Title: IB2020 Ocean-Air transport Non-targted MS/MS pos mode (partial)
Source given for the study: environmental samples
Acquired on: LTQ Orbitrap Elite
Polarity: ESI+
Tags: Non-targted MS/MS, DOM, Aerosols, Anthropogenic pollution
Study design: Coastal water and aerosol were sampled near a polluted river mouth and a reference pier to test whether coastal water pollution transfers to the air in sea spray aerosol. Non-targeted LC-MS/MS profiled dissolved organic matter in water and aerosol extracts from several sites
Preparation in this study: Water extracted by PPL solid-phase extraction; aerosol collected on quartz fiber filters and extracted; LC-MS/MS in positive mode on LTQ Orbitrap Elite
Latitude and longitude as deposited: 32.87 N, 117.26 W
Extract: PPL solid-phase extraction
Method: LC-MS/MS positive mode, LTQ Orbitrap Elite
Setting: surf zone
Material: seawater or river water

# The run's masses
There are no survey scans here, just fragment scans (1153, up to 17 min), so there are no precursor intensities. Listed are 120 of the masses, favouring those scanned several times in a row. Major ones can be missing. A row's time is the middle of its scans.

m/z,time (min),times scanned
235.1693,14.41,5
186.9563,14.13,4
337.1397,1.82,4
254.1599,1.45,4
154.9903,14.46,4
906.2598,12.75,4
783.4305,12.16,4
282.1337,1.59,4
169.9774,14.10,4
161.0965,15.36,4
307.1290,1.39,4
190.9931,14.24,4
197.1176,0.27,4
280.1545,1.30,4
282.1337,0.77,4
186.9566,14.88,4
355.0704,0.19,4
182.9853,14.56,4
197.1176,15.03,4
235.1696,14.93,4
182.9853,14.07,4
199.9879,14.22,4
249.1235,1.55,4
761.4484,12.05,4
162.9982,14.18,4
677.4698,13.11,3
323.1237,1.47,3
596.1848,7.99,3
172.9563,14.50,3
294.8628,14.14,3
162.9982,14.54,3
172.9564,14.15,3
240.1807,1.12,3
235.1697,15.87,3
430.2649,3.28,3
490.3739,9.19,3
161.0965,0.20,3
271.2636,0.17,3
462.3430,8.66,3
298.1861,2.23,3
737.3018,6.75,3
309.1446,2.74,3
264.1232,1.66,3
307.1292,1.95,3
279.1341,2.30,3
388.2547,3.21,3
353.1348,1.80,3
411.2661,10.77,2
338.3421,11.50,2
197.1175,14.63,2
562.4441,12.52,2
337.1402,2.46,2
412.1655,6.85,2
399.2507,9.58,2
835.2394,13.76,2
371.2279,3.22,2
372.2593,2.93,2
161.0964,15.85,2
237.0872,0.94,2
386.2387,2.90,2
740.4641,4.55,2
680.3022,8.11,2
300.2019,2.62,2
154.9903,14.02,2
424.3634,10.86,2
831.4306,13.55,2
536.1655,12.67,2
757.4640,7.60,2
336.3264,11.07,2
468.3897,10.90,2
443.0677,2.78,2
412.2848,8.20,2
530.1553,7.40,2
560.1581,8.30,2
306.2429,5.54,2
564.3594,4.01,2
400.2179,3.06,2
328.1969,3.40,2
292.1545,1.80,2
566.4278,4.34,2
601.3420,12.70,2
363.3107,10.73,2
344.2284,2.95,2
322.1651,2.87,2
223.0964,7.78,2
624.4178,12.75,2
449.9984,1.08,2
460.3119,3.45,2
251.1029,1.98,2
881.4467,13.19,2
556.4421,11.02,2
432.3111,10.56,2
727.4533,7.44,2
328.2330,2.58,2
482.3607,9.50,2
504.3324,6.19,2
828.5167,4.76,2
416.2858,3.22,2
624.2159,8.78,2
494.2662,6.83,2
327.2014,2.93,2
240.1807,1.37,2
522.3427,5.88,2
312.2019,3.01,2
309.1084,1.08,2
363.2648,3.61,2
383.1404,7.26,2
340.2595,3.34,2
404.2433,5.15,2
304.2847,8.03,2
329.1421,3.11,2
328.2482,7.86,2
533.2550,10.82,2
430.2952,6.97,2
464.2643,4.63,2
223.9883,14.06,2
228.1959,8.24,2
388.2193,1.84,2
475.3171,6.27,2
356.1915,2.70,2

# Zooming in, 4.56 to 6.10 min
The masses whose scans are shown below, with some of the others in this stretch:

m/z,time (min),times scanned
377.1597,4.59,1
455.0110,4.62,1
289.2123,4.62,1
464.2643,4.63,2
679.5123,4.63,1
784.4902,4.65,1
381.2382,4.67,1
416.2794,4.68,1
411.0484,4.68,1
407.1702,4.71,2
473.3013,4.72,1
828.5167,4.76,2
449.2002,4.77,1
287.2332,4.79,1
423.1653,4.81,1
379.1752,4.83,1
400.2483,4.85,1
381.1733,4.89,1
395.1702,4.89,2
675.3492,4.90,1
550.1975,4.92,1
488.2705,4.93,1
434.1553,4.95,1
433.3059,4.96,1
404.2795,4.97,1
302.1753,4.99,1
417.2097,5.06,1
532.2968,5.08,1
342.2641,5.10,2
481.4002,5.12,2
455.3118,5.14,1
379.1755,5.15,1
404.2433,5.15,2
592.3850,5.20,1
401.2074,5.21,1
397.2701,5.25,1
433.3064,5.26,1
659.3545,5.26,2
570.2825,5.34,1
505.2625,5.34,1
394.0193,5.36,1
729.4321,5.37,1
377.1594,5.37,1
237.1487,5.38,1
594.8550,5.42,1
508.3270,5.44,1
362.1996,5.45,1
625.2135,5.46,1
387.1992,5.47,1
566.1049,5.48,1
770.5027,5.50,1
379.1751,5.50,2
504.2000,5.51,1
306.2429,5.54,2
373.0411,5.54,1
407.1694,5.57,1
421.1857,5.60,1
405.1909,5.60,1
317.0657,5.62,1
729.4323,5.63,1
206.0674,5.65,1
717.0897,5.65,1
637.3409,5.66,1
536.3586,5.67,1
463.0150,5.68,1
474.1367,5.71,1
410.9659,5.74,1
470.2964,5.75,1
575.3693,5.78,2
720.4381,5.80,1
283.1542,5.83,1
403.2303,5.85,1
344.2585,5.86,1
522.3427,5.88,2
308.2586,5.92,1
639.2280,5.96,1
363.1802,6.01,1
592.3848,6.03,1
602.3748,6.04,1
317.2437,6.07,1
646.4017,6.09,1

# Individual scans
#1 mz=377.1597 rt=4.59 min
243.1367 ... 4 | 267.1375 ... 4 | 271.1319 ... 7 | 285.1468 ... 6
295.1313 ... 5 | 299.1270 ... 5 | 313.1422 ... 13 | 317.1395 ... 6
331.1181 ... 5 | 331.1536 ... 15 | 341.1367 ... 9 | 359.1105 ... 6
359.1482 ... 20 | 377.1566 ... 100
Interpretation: Likely formula C20H24O7 ([M+H]+, ion C20H25O7+). Confidence 0.77.
Peak formulas, by exact mass: 243.1367 C16H19O2+ | 267.1375 C18H19O2+ | 271.1319 C17H19O3+ | 285.1468 C18H21O3+ | 295.1313 C19H19O3+ | 299.1270 C18H19O4+ | 313.1422 C19H21O4+ | 331.1536 C19H23O5+ | 341.1367 C20H21O5+ | 359.1482 C20H23O6+ | 377.1566 C20H25O7+ (precursor)

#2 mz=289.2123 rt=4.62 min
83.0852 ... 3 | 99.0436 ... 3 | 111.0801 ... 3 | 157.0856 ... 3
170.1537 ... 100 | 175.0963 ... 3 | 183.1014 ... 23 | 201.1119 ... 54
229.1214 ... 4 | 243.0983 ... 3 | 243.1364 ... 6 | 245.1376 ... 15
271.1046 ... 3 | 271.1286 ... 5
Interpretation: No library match. Candidate ion formulas, none certain: C14H29N2O4+ 0.47. By mass alone: 170.1537 C10H20NO+.

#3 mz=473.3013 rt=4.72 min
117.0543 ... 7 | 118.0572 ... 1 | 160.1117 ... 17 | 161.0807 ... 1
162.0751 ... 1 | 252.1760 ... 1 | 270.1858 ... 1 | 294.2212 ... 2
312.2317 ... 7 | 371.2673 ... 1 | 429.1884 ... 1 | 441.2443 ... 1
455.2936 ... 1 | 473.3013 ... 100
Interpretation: Likely formula C27H40N2O5 ([M+H]+, ion C27H41N2O5+). Confidence 0.72.
Candidates for C27H40N2O5 [M+H]+, with the chance of each: CC(=O)C1CCC2C3CCC4=CC(=NOCC(=O)NCCCC(=O)O)CCC4(C)C3CCC12C (in silico), p=10% | COC(=O)C(C)NC(=O)CON=C1C=C2CCC3C(CCC4(C)C(C(C)=O)CCC34)C2(C)CC1 (in silico), p=5% | CC(=O)C1CCC2C3CCC4=CC(=NOC(=O)C(NC(=O)O)C(C)C)CCC4(C)C3CCC12C, p=4% | none of these, p=81%
Peak formulas, by exact mass: 117.0543 C5H9O3+ | 160.1117 C11H14N+ | 161.0807 C7H13O4+ | 294.2212 C21H28N+ | 312.2317 C21H30NO+ | 371.2673 C23H35N2O2+ | 473.3013 C27H41N2O5+ (precursor)

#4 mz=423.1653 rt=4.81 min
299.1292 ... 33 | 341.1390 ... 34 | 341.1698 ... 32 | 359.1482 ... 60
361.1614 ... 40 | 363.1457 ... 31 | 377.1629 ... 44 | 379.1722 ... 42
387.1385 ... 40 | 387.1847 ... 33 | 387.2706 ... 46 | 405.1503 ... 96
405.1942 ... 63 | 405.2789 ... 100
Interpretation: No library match. Formula: undetermined. Mass differences fit CH2O2 + H2O to 359.1482.

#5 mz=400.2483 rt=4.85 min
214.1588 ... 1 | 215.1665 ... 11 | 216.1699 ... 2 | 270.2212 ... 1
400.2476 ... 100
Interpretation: Tentative composition C24H34NO4+. This scan alone may not settle the call. Confidence 0.79.
Peak formulas, by exact mass: 214.1588 C15H20N+ | 215.1665 C15H21N+• | 270.2212 C19H28N+ | 400.2476 C24H34NO4+ (precursor)

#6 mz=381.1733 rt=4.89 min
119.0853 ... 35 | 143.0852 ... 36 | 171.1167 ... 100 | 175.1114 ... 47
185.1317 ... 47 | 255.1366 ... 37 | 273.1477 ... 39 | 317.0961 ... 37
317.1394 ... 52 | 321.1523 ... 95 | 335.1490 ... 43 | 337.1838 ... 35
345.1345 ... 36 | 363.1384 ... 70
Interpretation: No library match. Formula: undetermined. Mass differences fit C2H4O2 to 321.1523. By mass alone: 171.1167 C13H15+, 143.0852 C11H11+, 119.0853 C9H11+.

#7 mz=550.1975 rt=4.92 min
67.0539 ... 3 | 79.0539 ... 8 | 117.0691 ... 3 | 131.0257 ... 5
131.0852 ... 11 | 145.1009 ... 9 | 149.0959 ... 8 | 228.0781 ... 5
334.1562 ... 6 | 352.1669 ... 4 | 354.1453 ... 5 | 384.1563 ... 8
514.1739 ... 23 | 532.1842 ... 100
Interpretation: C22H26F2N9O6+ fits the precursor's mass; [M+H]+ of C22H25F2N9O6. Structure not assigned.
Peak formulas, by exact mass: 79.0539 C6H7+ | 131.0852 C10H11+ | 514.1739 C22H22F2N9O4+ | 532.1842 C22H24F2N9O5+

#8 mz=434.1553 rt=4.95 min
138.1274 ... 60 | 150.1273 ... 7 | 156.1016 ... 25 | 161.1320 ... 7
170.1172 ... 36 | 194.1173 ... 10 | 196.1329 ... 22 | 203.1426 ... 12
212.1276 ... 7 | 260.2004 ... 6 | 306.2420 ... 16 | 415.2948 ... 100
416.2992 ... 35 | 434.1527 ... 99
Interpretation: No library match. Formula: undetermined. By mass alone: 170.1172 C9H16NO2+, 161.1320 C12H17+, 156.1016 C8H14NO2+, 150.1273 C10H16N+, 138.1274 C9H16N+.

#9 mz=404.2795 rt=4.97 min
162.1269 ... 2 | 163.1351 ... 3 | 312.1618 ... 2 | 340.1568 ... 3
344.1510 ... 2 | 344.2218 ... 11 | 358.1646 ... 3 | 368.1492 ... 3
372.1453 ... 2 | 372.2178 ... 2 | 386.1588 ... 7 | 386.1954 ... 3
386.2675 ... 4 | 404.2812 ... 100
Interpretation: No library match. Formula: undetermined. Mass differences fit H2O to 386.2675. By mass alone: 162.1269 C11H16N+.

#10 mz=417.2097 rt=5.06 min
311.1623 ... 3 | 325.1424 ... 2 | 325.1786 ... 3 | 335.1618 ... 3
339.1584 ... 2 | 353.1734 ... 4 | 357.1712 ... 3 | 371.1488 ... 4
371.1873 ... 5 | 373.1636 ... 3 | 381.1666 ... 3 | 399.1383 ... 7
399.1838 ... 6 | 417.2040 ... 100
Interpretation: Likely calcium adduct ion: CaC18H37N2O4S+. Confidence 0.69.

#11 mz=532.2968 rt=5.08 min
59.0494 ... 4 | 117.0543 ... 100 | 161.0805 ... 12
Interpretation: Likely COC(=O)COCCOCCOCCOCCOCCOCCOCCOCCOCC(=O)OC (C22H42O13, [M+NH4]+). Confidence 0.74.
Candidates for C22H42O13 [M+NH4]+, with the chance of each: COC(=O)COCCOCCOCCOCCOCCOCCOCCOCCOCC(=O)OC, p=74% | O=C(O)CCOCCOCCOCCOCCOCCOCCOCCOCCOCCC(=O)O, p=3% | none of these, p=23%
Peak formulas, by exact mass: 59.0494 C3H7O+ | 117.0543 C5H9O3+ (piece *CCOCC(=O)OC) | 161.0805 C7H13O4+ (piece *CCOCCOCC(=O)OC)

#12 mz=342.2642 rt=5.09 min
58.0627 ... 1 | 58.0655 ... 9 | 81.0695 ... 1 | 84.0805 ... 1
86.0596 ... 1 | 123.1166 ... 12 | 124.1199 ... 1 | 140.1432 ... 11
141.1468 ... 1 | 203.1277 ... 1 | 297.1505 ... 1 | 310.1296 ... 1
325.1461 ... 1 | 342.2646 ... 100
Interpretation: The ion is C19H36NO4+. Confidence 1.00. Likely class: Fatty Acyls.
Peak formulas, by exact mass: 58.0655 C3H8N+ | 81.0695 C6H9+ | 84.0805 C5H10N+ | 86.0596 C4H8NO+ | 123.1166 C9H15+ | 140.1432 C9H18N+ | 203.1277 C10H19O4+ | 342.2646 C19H36NO4+ (precursor)

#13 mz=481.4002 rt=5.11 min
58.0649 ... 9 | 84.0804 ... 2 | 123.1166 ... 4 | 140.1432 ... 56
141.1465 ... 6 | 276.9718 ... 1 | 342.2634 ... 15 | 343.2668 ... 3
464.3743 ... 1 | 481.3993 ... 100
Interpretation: Likely formula C28H52N2O4 ([M+H]+, ion C28H53N2O4+). Confidence 0.99.
Peak formulas, by exact mass: 58.0649 C3H8N+ | 123.1166 C9H15+ | 140.1432 C9H18N+ | 342.2634 C19H36NO4+ | 481.3993 C28H53N2O4+ (precursor)

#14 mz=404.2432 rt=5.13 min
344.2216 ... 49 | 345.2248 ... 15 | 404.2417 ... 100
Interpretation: Tentative composition C23H34NO5+. Confidence 0.68.
Peak formulas, by exact mass: 344.2216 C21H30NO3+ | 404.2417 C23H34NO5+ (precursor)

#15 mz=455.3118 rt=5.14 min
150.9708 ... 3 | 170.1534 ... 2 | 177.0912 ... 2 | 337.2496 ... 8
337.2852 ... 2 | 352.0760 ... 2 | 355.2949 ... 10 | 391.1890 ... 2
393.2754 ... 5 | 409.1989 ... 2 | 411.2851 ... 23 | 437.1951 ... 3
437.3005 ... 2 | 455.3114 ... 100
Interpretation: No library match. Formula: undetermined. By mass alone: 170.1534 C10H20NO+.

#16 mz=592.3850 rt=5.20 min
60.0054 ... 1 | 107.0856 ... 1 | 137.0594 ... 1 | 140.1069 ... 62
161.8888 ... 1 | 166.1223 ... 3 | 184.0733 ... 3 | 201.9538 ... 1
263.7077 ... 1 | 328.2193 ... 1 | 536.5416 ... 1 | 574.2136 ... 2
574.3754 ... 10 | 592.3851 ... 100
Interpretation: Tentative composition C33H54NO8+. This scan alone may not settle the call. Confidence 0.89.
Peak formulas, by exact mass: 140.1069 C8H14NO+ | 166.1223 C10H16NO+ | 592.3851 C33H54NO8+ (precursor)

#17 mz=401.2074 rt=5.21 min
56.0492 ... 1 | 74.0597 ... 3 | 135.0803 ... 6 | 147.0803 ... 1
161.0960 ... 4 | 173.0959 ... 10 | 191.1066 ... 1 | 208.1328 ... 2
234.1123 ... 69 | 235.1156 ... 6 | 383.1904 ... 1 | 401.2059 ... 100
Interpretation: Likely formula C22H28N2O5 ([M+H]+, ion C22H29N2O5+). Confidence 0.87.
Candidates for C22H28N2O5 [M+H]+, with the chance of each: CC(Cc1ccc(OCC2CNC(=O)O2)cc1)NCC(O)COc1ccccc1 (in silico), p=20% | none of these, p=80%
Peak formulas, by exact mass: 74.0597 C3H8NO+ | 135.0803 C9H11O+ | 161.0960 C11H13O+ | 173.0959 C12H13O+ | 234.1123 C13H16NO3+ | 401.2059 C22H29N2O5+ (precursor)

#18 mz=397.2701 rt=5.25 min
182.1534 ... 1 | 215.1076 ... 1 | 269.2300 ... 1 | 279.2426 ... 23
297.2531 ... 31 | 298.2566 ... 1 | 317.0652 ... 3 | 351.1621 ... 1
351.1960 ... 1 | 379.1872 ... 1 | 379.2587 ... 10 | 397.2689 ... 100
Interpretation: Tentative composition C21H37N2O5+. Confidence 0.57.
Peak formulas, by exact mass: 279.2426 C17H31N2O+ | 297.2531 C17H33N2O2+ | 379.2587 C21H35N2O4+ | 397.2689 C21H37N2O5+ (precursor)

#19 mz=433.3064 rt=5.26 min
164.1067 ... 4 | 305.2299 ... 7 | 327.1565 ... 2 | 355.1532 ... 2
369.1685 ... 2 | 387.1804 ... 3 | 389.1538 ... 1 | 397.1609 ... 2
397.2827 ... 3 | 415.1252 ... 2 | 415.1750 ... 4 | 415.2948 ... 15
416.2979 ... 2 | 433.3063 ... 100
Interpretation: Tentative composition C25H41N2O4+. This scan alone may not settle the call.

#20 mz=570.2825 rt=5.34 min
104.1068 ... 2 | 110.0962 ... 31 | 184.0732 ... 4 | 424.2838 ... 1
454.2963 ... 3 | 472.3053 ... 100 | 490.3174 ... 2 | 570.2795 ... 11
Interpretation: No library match. Candidate ion formulas, none certain: C28H45NO9P+ 0.73. The first would be C28H44NO9P as [M+H]+. Under C28H45NO9P+: fragment formulas: 472.3053 C28H42NO5+, 184.0732 C5H15NO4P+, 110.0962 C7H12N+.

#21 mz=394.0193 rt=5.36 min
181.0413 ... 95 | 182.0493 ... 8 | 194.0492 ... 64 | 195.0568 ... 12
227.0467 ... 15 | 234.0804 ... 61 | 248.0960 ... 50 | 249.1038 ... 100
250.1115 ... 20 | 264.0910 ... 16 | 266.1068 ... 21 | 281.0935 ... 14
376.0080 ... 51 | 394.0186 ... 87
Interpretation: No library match. Candidate ion formulas, none certain: C18H18BrClNO2+ 0.13. Mass differences fit H2O to 376.0080.

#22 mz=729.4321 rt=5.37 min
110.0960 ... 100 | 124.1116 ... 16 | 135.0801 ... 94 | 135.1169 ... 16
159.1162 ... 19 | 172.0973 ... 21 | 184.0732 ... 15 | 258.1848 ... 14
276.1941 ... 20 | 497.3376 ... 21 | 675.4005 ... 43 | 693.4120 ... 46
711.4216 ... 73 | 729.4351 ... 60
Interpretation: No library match. Formula: undetermined. By mass alone: 159.1162 C12H15+, 135.1169 C10H15+, 135.0801 C9H11O+, 124.1116 C8H14N+, 110.0960 C7H12N+.

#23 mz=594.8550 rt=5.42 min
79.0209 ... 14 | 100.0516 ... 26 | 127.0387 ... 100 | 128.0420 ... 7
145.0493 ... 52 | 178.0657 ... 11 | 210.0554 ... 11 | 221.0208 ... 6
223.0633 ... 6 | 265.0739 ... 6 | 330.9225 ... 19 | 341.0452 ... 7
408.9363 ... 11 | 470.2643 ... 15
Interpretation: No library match. Formula: undetermined. By mass alone: 145.0493 C6H9O4+, 127.0387 C6H7O3+.

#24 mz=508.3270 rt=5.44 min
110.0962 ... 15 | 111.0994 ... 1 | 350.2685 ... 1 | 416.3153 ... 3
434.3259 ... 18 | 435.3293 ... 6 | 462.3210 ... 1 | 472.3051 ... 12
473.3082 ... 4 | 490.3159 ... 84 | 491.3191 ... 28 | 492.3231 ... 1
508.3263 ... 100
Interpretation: Likely formula C28H45NO7 ([M+H]+, ion C28H46NO7+). Confidence 0.82.
Peak formulas, by exact mass: 110.0962 C7H12N+ | 434.3259 C26H44NO4+ | 472.3051 C28H42NO5+ | 490.3159 C28H44NO6+ | 508.3263 C28H46NO7+ (precursor)

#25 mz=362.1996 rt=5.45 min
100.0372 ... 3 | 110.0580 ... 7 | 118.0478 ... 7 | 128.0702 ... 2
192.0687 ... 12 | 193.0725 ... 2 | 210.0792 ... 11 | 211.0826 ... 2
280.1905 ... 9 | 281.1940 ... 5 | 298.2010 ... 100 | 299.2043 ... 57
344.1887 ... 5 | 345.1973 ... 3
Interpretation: Tentative composition C17H32NO5S+. This scan alone may not settle the call. Confidence 0.79.
Peak formulas, by exact mass: 192.0687 C7H14NO3S+ | 210.0792 C7H16NO4S+ | 280.1905 C16H26NO3+ | 298.2010 C16H28NO4+ | 344.1887 C17H30NO4S+

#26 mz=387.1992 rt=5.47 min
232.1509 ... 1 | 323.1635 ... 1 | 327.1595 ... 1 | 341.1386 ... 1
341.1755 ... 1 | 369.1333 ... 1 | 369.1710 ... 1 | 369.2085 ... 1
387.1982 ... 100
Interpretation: The ion is C17H32NaO8+. Another ion of the same compound would help confirm this.

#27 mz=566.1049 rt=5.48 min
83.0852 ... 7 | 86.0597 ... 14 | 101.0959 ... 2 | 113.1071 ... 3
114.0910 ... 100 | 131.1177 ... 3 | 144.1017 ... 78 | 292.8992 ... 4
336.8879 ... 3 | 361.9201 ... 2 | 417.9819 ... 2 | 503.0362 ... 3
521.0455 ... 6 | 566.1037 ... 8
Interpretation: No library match. Formula: undetermined. By mass alone: 144.1017 C7H14NO2+, 114.0910 C6H12NO+, 86.0597 C4H8NO+, 83.0852 C6H11+.

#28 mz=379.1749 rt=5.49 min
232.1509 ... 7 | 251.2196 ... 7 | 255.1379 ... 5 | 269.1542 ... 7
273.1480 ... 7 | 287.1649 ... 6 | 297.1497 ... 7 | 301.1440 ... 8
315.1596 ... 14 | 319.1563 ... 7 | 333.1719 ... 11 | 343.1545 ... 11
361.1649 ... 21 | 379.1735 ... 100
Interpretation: The ion is C20H27O7+. This scan alone may not settle the call.

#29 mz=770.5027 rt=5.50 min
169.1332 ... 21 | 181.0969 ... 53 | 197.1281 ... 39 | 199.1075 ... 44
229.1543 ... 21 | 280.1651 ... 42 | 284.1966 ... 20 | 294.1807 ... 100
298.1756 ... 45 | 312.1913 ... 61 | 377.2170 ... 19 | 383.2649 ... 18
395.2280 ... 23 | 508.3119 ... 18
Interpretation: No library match. Formula: undetermined. By mass alone: 169.1332 C9H17N2O+.

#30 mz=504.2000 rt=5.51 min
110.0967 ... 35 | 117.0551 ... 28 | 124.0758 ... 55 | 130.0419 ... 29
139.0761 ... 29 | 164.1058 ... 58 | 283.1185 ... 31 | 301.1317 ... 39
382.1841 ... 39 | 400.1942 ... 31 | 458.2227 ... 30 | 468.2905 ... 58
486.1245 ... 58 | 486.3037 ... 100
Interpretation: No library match. Formula: undetermined.

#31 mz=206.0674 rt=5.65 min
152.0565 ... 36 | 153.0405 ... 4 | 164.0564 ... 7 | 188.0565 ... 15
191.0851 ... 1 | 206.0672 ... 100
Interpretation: Likely formula C8H7N5O2 ([M+H]+, ion C8H8N5O2+). Confidence 0.94. Likely class: Imidazopyrimidines.
Candidates for C8H7N5O2 [M+H]+, with the chance of each: N-(6-oxo-1,7-dihydropurin-2-yl)prop-2-enamide, C=CC(=O)Nc1nc2nc[nH]c2c(=O)[nH]1, p=10% | 3-[(6-oxo-1,7-dihydropurin-2-yl)amino]prop-2-enal, O=CC=CNc1nc2nc[nH]c2c(=O)[nH]1, p=4% | none of these, p=86%
Peak formulas, by exact mass: 152.0565 C5H6N5O+ | 153.0405 C5H5N4O2+ | 164.0564 C6H6N5O+ | 188.0565 C8H6N5O+ | 206.0672 C8H8N5O2+ (precursor)

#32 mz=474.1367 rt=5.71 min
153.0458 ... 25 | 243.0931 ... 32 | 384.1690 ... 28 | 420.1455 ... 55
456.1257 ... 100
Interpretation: Formula only (level 4): C18H20F3N9O, [M+K]+.
Peak formulas, by exact mass: 153.0458 C7H6FN2O+ | 384.1690 C17H19FN9O+ | 420.1455 C18H20FKN9+ | 456.1257 C18H18F3KN9+

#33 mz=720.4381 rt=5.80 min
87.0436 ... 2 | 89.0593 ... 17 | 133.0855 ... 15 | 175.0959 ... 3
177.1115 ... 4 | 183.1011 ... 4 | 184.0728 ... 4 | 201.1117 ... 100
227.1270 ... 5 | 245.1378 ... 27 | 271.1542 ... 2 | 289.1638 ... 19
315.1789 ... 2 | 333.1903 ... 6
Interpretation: Likely formula C32H62O16 ([M+NH4]+, ion C32H66NO16+). Confidence 0.91.
Candidates for C32H62O16 [M+NH4]+, with the chance of each: O=C(CCCCCCC(=O)OCCOCCOCCOCCOCCOCCO)OCCOCCOCCOCCOCCOCCO (in silico), p=8% | O=C(O)CCCCCCC(=O)OCCOCCOCCOCCOCCOCCOCCOCCOCCOCCOCCOCCO (in silico), p=8% | none of these, p=84%
Peak formulas, by exact mass: 89.0593 C4H9O2+ | 133.0855 C6H13O3+ | 183.1011 C10H15O3+ | 201.1117 C10H17O4+ | 227.1270 C12H19O4+ | 245.1378 C12H21O5+ | 289.1638 C14H25O6+ | 333.1903 C16H29O7+

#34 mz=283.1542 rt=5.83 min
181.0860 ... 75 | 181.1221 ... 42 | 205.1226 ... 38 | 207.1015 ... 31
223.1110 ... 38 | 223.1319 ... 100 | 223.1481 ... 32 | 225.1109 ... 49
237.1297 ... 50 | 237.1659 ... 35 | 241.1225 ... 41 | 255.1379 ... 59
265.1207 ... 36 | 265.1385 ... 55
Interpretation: Likely formula C15H22O5 ([M+H]+, ion C15H23O5+). Confidence 0.97.
Candidates for C15H22O5 [M+H]+, with the chance of each: artemisinin, CC1CCC2C(C)C(=O)OC3OC4(C)CCC1C32OO4, p=23% | C=C1C(OO)OC2OC3(C)CCC4C(C)CCC1C24O3, p=15% | none of these, p=62%
Peak formulas, by exact mass: 181.0860 C10H13O3+ | 181.1221 C11H17O2+ | 205.1226 C13H17O2+ | 207.1015 C12H15O3+ | 223.1319 C13H19O3+ | 225.1109 C12H17O4+

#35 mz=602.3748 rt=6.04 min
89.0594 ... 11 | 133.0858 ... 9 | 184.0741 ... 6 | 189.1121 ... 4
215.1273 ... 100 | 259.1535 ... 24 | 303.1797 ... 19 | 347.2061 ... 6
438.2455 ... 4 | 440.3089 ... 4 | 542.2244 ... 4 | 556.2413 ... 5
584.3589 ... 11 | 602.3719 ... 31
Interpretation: Likely formula C27H52O13 ([M+NH4]+, ion C27H56NO13+). Confidence 0.75.
Candidates for C27H52O13 [M+NH4]+, with the chance of each: O=C(O)CCCCCCCC(=O)OCCOCCOCCOCCOCCOCCOCCOCCOCCO (in silico), p=15% | C#CCOCCOCCOCCOCCOCCOCCOCCOCCOCCOCCOCCOCCO, p=11% | none of these, p=74%
Peak formulas, by exact mass: 89.0594 C4H9O2+ | 133.0858 C6H13O3+ | 215.1273 C11H19O4+ | 259.1535 C13H23O5+ | 303.1797 C15H27O6+ | 602.3719 C27H56NO13+ (precursor)

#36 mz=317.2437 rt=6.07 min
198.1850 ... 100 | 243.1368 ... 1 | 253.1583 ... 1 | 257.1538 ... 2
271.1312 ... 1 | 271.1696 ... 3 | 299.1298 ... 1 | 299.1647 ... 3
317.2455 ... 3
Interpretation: [M+H]+ of C16H32N2O4; best candidate, uncertain: 2-[2-(decanoylamino)ethyl-(2-hydroxyethyl)amino]acetic acid, CCCCCCCCCC(=O)NCCN(CCO)CC(=O)O. Confidence 0.57. Likely class: Carboxylic acids and derivatives.
Candidates for C16H32N2O4 [M+H]+, with the chance of each: 2-[2-(decanoylamino)ethyl-(2-hydroxyethyl)amino]acetic acid, CCCCCCCCCC(=O)NCCN(CCO)CC(=O)O, p=57% | none of these, p=43%
Peak formulas, by exact mass: 198.1850 C12H24NO+ | 317.2455 C16H33N2O4+ (precursor)

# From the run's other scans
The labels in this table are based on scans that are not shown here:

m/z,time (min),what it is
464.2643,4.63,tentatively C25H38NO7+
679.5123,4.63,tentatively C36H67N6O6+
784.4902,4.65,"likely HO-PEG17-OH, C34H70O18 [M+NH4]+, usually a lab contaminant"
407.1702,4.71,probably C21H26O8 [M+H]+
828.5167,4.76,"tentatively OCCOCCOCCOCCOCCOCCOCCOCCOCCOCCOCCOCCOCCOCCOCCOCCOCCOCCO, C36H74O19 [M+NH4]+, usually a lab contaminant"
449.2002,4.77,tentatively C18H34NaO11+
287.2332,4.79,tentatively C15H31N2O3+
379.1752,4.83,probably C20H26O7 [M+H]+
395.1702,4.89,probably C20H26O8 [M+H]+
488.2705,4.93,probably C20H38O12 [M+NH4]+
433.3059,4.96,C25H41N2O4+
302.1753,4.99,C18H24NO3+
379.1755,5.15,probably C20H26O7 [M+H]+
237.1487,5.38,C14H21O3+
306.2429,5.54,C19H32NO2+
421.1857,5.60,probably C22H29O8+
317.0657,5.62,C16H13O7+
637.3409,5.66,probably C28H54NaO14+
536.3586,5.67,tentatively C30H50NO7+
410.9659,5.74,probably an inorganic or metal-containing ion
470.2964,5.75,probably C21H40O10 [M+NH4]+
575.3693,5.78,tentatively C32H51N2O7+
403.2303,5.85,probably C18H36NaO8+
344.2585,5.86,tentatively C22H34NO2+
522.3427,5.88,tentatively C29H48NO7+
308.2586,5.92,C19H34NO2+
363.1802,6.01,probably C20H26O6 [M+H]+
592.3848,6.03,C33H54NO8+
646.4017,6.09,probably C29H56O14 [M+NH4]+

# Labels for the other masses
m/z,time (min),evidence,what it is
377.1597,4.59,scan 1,probably C20H24O7 [M+H]+
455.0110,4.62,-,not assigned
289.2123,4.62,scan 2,not assigned
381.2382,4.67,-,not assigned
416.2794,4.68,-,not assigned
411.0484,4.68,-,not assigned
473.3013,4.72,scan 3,probably C27H40N2O5 [M+H]+
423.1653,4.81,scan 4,not assigned
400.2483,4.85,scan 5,tentatively C24H34NO4+
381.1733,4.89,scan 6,not assigned
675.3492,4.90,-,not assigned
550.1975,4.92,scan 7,probably C22H25F2N9O6 [M+H]+
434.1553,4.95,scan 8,not assigned
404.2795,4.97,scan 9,not assigned
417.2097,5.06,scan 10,probably a calcium adduct ion
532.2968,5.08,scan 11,"likely COC(=O)COCCOCCOCCOCCOCCOCCOCCOCCOCC(=O)OC, C22H42O13 [M+NH4]+, usually a lab contaminant"
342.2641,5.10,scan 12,C19H36NO4+
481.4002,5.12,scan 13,probably C28H52N2O4 [M+H]+
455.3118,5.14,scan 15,not assigned
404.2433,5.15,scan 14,tentatively C23H34NO5+
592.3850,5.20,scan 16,tentatively C33H54NO8+
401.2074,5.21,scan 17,probably C22H28N2O5 [M+H]+
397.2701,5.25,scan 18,tentatively C21H37N2O5+
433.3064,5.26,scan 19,tentatively C25H41N2O4+
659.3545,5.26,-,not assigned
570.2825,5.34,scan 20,not assigned
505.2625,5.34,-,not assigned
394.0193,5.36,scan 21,not assigned
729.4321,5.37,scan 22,not assigned
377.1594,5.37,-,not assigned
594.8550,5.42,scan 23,not assigned
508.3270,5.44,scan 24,probably C28H45NO7 [M+H]+
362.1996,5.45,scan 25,tentatively C17H32NO5S+
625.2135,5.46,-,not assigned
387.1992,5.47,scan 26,probably C17H32NaO8+
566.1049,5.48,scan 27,not assigned
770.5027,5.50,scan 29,not assigned
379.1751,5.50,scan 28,probably C20H27O7+
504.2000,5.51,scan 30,not assigned
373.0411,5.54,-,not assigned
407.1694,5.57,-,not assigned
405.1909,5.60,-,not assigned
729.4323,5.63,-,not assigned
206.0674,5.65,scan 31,probably C8H7N5O2 [M+H]+
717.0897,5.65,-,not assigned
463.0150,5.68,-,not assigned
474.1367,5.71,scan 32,probably C18H20F3N9O [M+K]+
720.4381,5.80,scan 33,probably C32H62O16 [M+NH4]+
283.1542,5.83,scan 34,probably C15H22O5 [M+H]+
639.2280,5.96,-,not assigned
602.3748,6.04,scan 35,probably C27H52O13 [M+NH4]+
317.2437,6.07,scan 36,"tentatively 2-[2-(decanoylamino)ethyl-(2-hydroxyethyl)amino]acetic acid, C16H32N2O4 [M+H]+, usually a lab contaminant"